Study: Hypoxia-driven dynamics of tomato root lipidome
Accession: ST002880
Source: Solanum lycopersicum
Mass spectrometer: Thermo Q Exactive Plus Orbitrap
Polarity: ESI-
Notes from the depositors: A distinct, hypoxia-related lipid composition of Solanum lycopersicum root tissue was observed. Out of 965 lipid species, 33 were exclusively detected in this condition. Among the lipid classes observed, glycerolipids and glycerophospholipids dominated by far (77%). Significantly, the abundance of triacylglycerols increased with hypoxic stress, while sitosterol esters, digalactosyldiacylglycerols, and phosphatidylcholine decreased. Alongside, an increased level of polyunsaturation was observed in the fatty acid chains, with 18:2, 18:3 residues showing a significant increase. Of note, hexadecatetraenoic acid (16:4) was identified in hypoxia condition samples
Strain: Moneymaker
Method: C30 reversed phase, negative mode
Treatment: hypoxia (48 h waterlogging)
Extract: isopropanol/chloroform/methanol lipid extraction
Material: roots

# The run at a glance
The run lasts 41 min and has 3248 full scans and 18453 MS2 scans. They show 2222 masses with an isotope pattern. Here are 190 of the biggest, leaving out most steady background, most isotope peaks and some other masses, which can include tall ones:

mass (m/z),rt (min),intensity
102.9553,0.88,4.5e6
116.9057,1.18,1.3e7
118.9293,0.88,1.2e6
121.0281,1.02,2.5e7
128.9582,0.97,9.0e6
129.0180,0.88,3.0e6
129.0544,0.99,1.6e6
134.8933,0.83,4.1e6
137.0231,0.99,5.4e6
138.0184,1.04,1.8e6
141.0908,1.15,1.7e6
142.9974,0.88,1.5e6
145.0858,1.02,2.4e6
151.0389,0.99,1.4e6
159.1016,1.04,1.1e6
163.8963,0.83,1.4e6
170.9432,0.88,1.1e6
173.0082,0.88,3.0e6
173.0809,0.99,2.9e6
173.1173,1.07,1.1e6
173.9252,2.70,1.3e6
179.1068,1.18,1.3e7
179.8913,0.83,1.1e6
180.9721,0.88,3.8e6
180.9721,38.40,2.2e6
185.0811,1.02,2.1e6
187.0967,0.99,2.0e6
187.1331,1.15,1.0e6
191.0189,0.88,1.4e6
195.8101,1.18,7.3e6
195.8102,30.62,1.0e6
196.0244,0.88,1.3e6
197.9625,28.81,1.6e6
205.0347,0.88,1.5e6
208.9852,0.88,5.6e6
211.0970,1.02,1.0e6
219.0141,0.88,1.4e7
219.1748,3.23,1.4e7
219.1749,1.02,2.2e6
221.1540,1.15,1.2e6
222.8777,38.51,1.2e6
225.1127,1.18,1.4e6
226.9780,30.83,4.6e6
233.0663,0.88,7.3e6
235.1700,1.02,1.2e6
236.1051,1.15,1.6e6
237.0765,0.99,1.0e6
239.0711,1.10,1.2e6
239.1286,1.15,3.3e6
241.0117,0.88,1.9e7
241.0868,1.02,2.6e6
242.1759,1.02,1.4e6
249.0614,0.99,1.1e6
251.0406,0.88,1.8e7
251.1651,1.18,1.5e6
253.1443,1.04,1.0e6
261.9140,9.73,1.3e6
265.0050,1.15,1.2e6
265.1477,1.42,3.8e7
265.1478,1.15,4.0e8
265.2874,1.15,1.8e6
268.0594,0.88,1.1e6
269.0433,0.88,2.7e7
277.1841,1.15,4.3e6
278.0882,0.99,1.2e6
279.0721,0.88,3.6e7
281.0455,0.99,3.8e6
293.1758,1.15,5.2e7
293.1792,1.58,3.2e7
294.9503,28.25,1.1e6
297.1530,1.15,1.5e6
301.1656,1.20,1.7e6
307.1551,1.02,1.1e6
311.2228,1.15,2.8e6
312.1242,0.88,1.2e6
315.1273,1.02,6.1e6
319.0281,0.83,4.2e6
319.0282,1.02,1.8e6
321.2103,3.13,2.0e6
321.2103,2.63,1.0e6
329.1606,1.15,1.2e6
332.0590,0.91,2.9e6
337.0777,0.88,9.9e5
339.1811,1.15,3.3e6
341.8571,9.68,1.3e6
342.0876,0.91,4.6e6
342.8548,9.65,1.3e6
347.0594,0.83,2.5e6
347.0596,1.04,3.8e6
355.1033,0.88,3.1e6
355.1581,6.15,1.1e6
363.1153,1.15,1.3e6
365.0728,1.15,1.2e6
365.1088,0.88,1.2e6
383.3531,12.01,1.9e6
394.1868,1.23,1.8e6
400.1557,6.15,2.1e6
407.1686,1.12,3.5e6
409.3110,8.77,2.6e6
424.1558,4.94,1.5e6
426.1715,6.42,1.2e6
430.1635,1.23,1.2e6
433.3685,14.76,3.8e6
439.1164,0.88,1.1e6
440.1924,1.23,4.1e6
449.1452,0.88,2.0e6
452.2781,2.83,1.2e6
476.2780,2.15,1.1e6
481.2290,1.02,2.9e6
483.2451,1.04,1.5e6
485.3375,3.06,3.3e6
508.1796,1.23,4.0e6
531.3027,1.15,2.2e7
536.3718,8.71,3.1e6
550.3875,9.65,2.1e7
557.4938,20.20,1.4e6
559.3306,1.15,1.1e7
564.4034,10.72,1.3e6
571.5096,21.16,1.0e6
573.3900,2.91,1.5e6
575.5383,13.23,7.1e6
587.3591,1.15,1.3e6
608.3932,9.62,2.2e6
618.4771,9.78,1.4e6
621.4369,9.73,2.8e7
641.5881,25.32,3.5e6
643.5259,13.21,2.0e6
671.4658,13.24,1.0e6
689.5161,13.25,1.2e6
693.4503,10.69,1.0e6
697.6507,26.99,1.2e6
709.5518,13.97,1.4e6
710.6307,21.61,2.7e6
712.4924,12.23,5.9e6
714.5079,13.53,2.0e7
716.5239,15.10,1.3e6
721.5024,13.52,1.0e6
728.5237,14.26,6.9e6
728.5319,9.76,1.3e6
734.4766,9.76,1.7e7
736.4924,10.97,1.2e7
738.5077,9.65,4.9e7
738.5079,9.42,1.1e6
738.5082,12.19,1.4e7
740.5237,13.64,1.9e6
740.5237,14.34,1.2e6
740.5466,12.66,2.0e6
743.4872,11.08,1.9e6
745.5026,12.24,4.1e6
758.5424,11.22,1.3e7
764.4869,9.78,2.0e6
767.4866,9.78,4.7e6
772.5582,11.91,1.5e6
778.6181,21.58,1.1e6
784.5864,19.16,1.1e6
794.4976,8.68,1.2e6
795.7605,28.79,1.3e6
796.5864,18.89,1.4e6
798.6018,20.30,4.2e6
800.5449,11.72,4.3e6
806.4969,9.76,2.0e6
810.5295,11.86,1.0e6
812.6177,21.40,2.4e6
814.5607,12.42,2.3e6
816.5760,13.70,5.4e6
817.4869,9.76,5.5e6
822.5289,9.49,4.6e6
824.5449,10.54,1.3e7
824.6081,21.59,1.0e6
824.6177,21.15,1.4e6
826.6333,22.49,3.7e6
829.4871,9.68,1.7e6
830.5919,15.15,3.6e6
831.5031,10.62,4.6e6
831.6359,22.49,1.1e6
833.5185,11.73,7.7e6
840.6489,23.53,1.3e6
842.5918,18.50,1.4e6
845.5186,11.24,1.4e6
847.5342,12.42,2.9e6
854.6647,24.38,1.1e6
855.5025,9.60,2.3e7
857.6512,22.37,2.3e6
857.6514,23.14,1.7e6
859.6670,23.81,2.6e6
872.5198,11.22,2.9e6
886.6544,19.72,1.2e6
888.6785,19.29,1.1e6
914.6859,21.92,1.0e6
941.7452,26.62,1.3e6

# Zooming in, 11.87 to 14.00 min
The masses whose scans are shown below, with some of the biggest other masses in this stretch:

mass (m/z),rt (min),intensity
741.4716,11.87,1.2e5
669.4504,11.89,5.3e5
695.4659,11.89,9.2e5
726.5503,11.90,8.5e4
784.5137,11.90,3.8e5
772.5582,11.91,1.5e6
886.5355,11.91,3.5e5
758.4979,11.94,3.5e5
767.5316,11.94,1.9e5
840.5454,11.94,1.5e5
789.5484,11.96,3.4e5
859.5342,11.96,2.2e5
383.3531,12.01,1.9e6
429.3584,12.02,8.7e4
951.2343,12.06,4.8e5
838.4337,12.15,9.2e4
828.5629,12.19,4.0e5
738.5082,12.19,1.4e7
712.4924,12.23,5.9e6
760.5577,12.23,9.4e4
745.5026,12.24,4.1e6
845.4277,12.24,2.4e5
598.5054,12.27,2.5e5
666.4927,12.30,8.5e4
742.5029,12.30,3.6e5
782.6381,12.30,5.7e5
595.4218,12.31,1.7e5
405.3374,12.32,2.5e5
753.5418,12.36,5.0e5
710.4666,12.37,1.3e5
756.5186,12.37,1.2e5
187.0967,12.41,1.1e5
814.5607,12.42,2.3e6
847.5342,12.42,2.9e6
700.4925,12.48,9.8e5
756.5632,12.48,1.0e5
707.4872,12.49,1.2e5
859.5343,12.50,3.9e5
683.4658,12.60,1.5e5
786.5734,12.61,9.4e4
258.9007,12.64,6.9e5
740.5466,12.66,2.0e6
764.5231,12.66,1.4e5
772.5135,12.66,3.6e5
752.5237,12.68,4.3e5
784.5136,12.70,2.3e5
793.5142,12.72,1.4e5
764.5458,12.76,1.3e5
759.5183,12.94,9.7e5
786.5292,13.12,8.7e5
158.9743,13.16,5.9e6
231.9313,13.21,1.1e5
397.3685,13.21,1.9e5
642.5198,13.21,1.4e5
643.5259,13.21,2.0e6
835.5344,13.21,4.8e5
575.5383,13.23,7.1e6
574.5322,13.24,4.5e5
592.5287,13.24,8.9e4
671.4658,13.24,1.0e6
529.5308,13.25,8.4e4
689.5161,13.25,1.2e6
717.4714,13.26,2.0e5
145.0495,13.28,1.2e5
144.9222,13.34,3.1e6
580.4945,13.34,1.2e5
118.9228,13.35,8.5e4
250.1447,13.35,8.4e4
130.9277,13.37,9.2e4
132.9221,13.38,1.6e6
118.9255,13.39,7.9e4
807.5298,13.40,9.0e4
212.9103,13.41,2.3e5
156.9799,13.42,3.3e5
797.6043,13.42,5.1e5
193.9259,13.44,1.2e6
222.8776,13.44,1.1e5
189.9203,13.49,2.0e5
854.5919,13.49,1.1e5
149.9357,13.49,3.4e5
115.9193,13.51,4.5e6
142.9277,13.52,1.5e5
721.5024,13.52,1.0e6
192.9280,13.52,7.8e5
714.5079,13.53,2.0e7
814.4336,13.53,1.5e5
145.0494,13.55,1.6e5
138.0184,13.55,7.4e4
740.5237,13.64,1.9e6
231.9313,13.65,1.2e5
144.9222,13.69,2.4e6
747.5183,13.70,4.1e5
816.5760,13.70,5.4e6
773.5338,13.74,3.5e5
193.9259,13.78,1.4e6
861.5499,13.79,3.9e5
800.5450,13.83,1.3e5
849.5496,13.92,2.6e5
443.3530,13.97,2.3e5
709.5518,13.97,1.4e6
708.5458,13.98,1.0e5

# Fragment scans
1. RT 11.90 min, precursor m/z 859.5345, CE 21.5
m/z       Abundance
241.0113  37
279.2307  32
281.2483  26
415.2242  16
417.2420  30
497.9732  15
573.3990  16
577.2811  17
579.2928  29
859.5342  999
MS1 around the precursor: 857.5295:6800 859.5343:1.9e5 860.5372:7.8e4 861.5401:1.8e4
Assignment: Ion C45H80O13P-, likely [M-H]- of C45H81O13P; structure open. Confidence 0.95.
Assigned peaks:
  241.0113 C6H10O8P-
  281.2483 C18H33O2-
  415.2242 C21H36O6P-
  573.3990 C31H57O9-
  579.2928 C27H48O11P-
  859.5342 precursor

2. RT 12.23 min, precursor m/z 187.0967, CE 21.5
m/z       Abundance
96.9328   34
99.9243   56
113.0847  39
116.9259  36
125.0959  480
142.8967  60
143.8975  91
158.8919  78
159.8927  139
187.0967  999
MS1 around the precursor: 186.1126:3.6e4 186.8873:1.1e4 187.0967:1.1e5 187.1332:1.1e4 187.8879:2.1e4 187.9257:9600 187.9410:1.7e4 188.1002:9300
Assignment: Reads as inorganic or metal-containing ion. A better scan would help confirm this. Confidence 0.78.

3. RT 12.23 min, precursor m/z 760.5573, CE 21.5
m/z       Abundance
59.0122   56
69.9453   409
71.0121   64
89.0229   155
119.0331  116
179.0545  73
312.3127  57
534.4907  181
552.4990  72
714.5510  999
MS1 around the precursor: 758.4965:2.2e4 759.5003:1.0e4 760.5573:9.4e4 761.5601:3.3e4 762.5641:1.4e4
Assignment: Best ion formula, uncertain: C41H78NO11-. A better scan would help confirm this. Confidence 0.72.
Assigned peaks:
  552.4990 C34H66NO4-
  714.5510 C40H76NO9- loss of CH2O2

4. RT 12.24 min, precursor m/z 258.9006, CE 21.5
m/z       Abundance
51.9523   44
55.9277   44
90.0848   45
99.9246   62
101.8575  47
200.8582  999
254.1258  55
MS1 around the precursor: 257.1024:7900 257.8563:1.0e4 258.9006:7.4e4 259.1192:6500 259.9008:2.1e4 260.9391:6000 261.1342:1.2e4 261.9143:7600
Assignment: Reads as inorganic or metal-containing ion. A better scan would help confirm this. Confidence 0.78.

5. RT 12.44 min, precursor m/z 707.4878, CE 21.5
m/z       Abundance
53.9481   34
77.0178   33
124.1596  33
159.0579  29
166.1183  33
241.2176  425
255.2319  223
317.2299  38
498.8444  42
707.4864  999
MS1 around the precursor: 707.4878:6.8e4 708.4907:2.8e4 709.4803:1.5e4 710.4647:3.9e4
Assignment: Ion C37H72O10P-, likely [M-H]- of C37H73O10P; structure open. Confidence 0.80. Likely class: Glycerophospholipids.
Assigned peaks:
  241.2176 C15H29O2-
  255.2319 C16H31O2-
  707.4864 precursor

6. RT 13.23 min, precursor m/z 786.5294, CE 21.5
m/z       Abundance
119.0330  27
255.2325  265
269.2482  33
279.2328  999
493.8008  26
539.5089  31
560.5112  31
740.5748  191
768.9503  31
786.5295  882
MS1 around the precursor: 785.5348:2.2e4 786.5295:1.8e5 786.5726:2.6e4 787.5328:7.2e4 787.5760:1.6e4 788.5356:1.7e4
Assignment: Best ion formula, uncertain: C42H77NO10P-. Confidence 0.57.
Assigned peaks:
  255.2325 C16H31O2-
  279.2328 C18H31O2-
  786.5295 precursor

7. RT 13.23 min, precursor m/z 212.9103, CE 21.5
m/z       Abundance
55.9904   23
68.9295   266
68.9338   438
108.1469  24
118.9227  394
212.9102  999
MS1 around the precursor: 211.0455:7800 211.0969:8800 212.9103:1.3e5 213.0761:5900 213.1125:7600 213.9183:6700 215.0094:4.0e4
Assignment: Reads as inorganic or metal-containing ion. Confidence 0.65.

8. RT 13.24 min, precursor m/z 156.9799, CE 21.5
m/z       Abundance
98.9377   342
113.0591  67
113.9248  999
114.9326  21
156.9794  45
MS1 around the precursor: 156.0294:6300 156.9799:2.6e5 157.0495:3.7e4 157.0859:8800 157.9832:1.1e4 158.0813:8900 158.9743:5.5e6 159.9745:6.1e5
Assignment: Reads as inorganic or metal-containing ion. Confidence 0.80.

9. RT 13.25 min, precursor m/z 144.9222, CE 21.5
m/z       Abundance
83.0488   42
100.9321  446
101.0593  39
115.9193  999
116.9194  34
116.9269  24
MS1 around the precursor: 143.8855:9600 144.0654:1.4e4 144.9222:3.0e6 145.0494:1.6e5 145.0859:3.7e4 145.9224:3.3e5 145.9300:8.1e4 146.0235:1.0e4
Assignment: Reads as inorganic or metal-containing ion. Confidence 0.80.

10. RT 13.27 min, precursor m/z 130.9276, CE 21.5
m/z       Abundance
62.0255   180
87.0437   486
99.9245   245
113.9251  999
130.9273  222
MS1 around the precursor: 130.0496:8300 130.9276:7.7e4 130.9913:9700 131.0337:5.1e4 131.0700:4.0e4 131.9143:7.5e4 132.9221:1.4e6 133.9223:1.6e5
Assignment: Reads as inorganic or metal-containing ion. Confidence 0.80. The spectrum may be mixed.

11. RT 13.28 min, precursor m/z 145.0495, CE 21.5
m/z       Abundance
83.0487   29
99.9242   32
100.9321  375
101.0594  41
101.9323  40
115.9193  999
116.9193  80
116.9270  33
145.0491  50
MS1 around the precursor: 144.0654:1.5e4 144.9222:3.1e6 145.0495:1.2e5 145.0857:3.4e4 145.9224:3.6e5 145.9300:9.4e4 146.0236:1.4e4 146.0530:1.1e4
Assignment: Reads as inorganic or metal-containing ion. Confidence 0.80. The spectrum may be mixed.

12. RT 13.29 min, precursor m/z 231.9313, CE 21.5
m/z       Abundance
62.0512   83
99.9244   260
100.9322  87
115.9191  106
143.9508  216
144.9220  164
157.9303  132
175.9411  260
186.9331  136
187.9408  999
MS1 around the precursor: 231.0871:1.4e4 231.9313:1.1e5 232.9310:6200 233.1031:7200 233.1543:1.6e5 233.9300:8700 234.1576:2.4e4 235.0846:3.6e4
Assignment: Reads as inorganic or metal-containing ion. Confidence 0.80.

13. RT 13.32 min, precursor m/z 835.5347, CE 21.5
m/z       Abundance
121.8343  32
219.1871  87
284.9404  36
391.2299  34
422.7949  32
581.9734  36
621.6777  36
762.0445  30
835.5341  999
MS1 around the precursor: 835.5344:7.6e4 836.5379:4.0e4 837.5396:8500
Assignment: Best ion formula, uncertain: C43H80O13P-. A better scan would help confirm this.

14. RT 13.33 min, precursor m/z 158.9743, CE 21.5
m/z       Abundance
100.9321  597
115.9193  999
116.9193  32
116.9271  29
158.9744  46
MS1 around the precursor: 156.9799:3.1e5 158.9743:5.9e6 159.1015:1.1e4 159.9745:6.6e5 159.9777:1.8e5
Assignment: Reads as inorganic or metal-containing ion. Confidence 0.80.

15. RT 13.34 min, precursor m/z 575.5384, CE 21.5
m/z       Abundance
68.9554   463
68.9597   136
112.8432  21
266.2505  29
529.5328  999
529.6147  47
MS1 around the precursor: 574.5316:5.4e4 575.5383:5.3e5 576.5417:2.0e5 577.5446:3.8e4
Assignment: Reads as inorganic or metal-containing ion. Confidence 0.80.

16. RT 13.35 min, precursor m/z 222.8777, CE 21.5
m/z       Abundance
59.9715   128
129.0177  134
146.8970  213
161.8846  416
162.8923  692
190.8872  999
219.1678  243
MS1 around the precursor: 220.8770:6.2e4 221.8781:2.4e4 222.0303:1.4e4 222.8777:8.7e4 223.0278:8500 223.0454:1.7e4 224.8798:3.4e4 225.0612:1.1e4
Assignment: Reads as inorganic or metal-containing ion. Confidence 0.80.

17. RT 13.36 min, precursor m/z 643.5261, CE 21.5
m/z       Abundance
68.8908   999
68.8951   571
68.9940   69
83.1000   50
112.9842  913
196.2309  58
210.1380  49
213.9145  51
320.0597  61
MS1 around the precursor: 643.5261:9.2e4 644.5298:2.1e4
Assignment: Reads as inorganic or metal-containing ion. Confidence 0.80.

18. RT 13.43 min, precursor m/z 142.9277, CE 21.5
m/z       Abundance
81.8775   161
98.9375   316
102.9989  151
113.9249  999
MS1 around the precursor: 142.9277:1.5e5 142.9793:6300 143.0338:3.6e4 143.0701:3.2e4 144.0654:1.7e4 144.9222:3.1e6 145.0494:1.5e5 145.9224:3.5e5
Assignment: Reads as inorganic or metal-containing ion. Confidence 0.65.

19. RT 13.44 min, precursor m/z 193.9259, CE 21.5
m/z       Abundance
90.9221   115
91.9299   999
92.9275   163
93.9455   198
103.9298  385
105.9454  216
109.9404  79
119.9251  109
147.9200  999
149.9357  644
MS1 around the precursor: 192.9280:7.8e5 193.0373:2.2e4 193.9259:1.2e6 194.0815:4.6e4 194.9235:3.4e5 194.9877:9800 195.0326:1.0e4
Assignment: Reads as inorganic or metal-containing ion. Confidence 0.80.

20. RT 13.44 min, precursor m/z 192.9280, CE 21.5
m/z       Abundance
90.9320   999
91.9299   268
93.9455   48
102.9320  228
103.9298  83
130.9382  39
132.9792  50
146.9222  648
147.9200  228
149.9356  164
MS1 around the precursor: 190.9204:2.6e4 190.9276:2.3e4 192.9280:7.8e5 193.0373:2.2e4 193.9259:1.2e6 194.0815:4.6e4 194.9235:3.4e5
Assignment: Reads as inorganic or metal-containing ion. Confidence 0.80.

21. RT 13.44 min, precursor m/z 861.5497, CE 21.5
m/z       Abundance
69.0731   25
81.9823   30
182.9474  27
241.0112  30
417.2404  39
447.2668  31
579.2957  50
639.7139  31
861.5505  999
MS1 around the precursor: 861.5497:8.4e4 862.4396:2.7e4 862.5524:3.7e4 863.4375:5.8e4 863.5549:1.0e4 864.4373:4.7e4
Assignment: Best ion formula, uncertain: C45H82O13P-.

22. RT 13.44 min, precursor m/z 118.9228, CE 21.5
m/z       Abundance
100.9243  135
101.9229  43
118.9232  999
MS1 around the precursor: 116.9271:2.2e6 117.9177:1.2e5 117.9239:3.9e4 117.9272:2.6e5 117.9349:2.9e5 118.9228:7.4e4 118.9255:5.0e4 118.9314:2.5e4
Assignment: Reads as inorganic or metal-containing ion. A better scan would help confirm this. Confidence 0.78. The spectrum may be mixed.

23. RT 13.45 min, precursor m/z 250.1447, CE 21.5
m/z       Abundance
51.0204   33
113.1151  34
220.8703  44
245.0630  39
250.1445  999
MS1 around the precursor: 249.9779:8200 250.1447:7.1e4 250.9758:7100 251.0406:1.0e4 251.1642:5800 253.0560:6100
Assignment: Reads as inorganic or metal-containing ion. A better scan would help confirm this. Confidence 0.78.

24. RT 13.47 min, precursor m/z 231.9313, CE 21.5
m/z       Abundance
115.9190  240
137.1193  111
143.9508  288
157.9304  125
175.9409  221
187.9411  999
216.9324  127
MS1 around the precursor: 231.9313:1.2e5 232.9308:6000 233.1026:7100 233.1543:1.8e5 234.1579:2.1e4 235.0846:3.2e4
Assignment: Reads as inorganic or metal-containing ion. Confidence 0.80.

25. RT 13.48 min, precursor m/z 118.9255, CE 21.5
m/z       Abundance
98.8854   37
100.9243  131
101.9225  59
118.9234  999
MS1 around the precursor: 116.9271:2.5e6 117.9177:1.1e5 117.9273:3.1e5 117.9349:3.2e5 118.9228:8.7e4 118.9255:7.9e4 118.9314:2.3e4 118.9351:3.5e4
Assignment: Reads as inorganic or metal-containing ion. A better scan would help confirm this. Confidence 0.78. The spectrum may be mixed.

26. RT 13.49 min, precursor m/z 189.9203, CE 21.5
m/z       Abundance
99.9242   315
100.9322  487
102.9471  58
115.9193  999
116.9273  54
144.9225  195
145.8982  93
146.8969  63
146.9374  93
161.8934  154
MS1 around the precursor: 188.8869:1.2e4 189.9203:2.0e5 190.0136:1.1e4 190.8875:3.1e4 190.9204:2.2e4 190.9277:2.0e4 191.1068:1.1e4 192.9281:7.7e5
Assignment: Reads as inorganic or metal-containing ion. Confidence 0.80.

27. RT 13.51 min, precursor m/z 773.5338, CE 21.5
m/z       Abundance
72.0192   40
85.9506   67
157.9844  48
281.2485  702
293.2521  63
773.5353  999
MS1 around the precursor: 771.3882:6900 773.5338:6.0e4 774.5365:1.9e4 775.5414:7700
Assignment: Ion C42H78O10P-, likely [M-H]- of C42H79O10P; structure open. Confidence 0.72.
Assigned peaks:
  281.2485 C18H33O2-
  773.5353 precursor

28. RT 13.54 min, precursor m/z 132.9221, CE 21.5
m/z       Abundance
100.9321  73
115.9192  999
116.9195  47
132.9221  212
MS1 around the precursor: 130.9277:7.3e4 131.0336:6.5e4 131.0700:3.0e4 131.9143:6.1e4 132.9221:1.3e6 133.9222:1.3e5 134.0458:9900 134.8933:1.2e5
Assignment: Reads as inorganic or metal-containing ion. A better scan would help confirm this. Confidence 0.77.

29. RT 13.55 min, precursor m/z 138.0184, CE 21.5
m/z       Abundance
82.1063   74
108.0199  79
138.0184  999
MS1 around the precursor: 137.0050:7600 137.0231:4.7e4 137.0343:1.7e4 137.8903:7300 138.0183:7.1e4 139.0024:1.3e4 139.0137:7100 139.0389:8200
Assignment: Reads as inorganic or metal-containing ion. A better scan would help confirm this. Confidence 0.78.

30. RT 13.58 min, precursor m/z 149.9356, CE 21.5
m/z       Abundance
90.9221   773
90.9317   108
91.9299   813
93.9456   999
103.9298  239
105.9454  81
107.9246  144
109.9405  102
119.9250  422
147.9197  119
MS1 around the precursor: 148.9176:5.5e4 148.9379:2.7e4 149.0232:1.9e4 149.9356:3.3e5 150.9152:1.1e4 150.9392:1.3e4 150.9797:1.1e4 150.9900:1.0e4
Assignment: Reads as inorganic or metal-containing ion. Confidence 0.80.

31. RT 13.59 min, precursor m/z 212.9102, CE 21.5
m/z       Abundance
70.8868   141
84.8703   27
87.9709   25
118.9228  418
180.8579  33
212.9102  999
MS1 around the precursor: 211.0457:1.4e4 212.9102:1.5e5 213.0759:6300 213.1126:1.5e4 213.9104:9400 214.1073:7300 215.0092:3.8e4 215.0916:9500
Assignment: Reads as inorganic or metal-containing ion. Confidence 0.65.

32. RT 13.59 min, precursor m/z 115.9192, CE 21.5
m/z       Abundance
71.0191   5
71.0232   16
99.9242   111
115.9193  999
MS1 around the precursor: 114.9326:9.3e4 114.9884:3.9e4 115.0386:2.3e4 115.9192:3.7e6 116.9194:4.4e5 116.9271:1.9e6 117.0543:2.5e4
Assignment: Reads as inorganic or metal-containing ion. A better scan would help confirm this. Confidence 0.78.

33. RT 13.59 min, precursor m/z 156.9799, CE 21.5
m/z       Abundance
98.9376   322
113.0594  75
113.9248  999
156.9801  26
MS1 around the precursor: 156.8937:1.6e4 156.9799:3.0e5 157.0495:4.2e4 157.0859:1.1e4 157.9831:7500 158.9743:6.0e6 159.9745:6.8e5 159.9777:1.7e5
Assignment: Reads as inorganic or metal-containing ion. Confidence 0.80.

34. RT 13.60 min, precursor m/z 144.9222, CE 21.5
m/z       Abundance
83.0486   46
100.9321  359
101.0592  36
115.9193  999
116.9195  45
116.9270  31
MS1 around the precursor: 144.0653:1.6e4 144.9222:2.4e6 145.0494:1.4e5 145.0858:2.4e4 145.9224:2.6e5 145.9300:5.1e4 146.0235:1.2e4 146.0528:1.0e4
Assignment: Reads as inorganic or metal-containing ion. Confidence 0.80.

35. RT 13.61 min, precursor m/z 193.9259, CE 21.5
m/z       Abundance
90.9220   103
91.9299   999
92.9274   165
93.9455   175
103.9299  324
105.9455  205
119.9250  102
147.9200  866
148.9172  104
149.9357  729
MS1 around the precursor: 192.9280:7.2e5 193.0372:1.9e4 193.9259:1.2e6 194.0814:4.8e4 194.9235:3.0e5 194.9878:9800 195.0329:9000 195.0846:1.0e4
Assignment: Reads as inorganic or metal-containing ion. Confidence 0.80.

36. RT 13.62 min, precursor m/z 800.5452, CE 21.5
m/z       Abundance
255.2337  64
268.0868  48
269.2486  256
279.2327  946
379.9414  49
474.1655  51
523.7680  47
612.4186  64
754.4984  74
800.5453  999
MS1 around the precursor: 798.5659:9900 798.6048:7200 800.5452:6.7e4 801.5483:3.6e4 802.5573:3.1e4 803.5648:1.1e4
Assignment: Likely the lipid PS 37:2 (C43H80NO10P, [M-H]-). Confidence 0.79.
Assigned peaks:
  269.2486 C17H33O2-
  279.2327 C18H31O2-
  800.5453 precursor

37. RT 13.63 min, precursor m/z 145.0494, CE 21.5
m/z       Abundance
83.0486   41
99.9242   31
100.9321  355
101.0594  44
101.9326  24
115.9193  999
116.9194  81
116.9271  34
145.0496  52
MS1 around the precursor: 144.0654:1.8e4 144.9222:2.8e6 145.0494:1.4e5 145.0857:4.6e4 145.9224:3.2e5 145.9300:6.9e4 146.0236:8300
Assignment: Reads as inorganic or metal-containing ion. Confidence 0.80. The spectrum may be mixed.

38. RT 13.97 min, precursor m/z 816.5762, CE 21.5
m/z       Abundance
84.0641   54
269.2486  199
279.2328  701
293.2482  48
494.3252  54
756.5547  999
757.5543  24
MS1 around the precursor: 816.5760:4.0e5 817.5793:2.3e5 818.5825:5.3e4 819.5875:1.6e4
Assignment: [M+HCOO]- of PC 17:0_18:2, C43H82NO8P (rule-based lipid annotation).
Assigned peaks:
  269.2486 C17H33O2-
  279.2328 C18H31O2-
  293.2482 C19H33O2-
  494.3252 C24H49NO7P-
  756.5547 C42H79NO8P- loss of C2H4O2

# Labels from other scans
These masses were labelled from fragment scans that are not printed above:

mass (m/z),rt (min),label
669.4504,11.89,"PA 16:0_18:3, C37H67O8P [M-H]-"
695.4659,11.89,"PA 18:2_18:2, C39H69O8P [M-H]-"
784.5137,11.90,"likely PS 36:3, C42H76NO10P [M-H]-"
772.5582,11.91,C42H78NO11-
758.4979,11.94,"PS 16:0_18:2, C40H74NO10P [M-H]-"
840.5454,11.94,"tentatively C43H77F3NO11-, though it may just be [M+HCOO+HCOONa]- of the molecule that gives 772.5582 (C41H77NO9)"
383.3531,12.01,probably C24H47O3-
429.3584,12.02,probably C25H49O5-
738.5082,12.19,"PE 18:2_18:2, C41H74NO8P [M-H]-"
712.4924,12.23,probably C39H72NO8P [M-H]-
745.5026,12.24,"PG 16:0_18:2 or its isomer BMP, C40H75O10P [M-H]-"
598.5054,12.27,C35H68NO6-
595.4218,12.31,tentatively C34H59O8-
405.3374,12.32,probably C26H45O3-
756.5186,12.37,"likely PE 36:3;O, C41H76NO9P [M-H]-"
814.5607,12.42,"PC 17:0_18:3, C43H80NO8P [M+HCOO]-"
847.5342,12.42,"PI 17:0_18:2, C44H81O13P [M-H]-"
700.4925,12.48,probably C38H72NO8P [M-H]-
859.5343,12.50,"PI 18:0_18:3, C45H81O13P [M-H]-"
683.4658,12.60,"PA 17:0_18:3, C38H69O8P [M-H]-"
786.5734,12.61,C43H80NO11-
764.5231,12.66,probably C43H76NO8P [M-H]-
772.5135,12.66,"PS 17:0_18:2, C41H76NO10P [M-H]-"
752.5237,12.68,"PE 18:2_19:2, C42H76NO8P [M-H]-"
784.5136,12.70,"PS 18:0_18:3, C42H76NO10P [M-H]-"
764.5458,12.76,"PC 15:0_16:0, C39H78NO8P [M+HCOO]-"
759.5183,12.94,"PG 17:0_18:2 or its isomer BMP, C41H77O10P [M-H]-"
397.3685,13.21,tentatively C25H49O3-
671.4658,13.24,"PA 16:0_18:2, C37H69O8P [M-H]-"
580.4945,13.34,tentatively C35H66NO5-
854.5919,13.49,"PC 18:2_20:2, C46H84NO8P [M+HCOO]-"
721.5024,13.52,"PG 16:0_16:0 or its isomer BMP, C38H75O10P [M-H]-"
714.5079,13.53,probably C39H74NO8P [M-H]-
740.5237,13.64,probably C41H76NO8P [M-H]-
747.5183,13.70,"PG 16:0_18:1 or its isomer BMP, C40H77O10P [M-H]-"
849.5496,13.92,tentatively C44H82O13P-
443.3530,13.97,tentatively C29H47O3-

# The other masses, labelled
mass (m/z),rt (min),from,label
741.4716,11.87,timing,probably [M+HCOO]- of the molecule that gives 695.4659 (PA 18:2_18:2)
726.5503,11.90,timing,probably [M-H]- of the molecule that gives 772.5582 (C41H77NO9)
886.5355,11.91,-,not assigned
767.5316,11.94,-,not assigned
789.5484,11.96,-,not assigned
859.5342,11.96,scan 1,probably C45H81O13P [M-H]-
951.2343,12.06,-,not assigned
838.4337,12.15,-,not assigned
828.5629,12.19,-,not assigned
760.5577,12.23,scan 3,tentatively C41H78NO11-
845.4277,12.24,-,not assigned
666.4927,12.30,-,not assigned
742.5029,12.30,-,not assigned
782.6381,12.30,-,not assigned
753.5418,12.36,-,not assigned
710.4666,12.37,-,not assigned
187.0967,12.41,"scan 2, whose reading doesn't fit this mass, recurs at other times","not assigned (perhaps background, or a peak's tail)"
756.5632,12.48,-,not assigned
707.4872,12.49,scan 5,probably C37H73O10P [M-H]-
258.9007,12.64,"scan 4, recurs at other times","probably an inorganic or metal-containing ion (perhaps background, or a peak's tail)"
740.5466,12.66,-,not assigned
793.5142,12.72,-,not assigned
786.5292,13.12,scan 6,tentatively C42H77NO10P-
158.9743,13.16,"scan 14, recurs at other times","probably an inorganic or metal-containing ion (perhaps background, or a peak's tail)"
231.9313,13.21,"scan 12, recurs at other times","probably an inorganic or metal-containing ion (perhaps background, or a peak's tail)"
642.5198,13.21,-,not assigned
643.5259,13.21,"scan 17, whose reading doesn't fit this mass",not assigned
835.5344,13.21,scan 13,tentatively C43H80O13P-
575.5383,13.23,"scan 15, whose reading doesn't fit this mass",not assigned
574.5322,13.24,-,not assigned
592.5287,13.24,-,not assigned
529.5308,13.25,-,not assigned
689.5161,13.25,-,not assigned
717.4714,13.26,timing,probably [M+HCOO]- of the molecule that gives 671.4658 (PA 16:0_18:2)
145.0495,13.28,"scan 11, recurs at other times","probably an inorganic or metal-containing ion (perhaps background, or a peak's tail)"
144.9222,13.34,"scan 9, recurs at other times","probably an inorganic or metal-containing ion (perhaps background, or a peak's tail)"
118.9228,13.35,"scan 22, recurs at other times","probably an inorganic or metal-containing ion (perhaps background, or a peak's tail)"
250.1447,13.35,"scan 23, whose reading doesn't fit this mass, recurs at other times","not assigned (perhaps background, or a peak's tail)"
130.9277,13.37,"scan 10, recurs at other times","probably an inorganic or metal-containing ion (perhaps background, or a peak's tail)"
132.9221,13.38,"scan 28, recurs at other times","probably an inorganic or metal-containing ion (perhaps background, or a peak's tail)"
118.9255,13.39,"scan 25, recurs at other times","probably an inorganic or metal-containing ion (perhaps background, or a peak's tail)"
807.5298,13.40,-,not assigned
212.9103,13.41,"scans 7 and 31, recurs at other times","probably an inorganic or metal-containing ion (perhaps background, or a peak's tail)"
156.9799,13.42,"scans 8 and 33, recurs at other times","probably an inorganic or metal-containing ion (perhaps background, or a peak's tail)"
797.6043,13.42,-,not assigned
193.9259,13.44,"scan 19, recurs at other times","probably an inorganic or metal-containing ion (perhaps background, or a peak's tail)"
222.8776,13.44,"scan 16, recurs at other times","probably an inorganic or metal-containing ion (perhaps background, or a peak's tail)"
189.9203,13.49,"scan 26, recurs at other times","probably an inorganic or metal-containing ion (perhaps background, or a peak's tail)"
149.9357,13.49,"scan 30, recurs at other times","probably an inorganic or metal-containing ion (perhaps background, or a peak's tail)"
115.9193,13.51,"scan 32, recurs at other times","probably an inorganic or metal-containing ion (perhaps background, or a peak's tail)"
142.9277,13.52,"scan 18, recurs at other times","probably an inorganic or metal-containing ion (perhaps background, or a peak's tail)"
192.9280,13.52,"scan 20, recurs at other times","probably an inorganic or metal-containing ion (perhaps background, or a peak's tail)"
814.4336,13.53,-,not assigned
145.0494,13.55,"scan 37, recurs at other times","probably an inorganic or metal-containing ion (perhaps background, or a peak's tail)"
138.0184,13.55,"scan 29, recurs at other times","probably an inorganic or metal-containing ion (perhaps background, or a peak's tail)"
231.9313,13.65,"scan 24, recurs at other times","probably an inorganic or metal-containing ion (perhaps background, or a peak's tail)"
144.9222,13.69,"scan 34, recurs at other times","probably an inorganic or metal-containing ion (perhaps background, or a peak's tail)"
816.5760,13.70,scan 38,"PC 17:0_18:2, C43H82NO8P [M+HCOO]-"
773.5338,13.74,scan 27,probably C42H79O10P [M-H]-
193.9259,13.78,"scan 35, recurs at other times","probably an inorganic or metal-containing ion (perhaps background, or a peak's tail)"
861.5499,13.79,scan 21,tentatively C45H82O13P-
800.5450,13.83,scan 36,"likely PS 37:2, C43H80NO10P [M-H]-"
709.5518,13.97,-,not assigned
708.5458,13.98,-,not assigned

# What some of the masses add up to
- At 11.89 min, 2 masses probably come from one molecule, PA 18:2_18:2 (C39H69O8P): 695.4659 [M-H]- and 741.4716 [M+HCOO]-.
- At 11.91 min, 2 masses probably come from one molecule, C41H77NO9: 772.5582 [M+HCOO]- and 726.5503 [M-H]-.
- At 13.24 min, 2 masses probably come from one molecule, PA 16:0_18:2 (C37H69O8P): 671.4658 [M-H]- and 717.4714 [M+HCOO]-.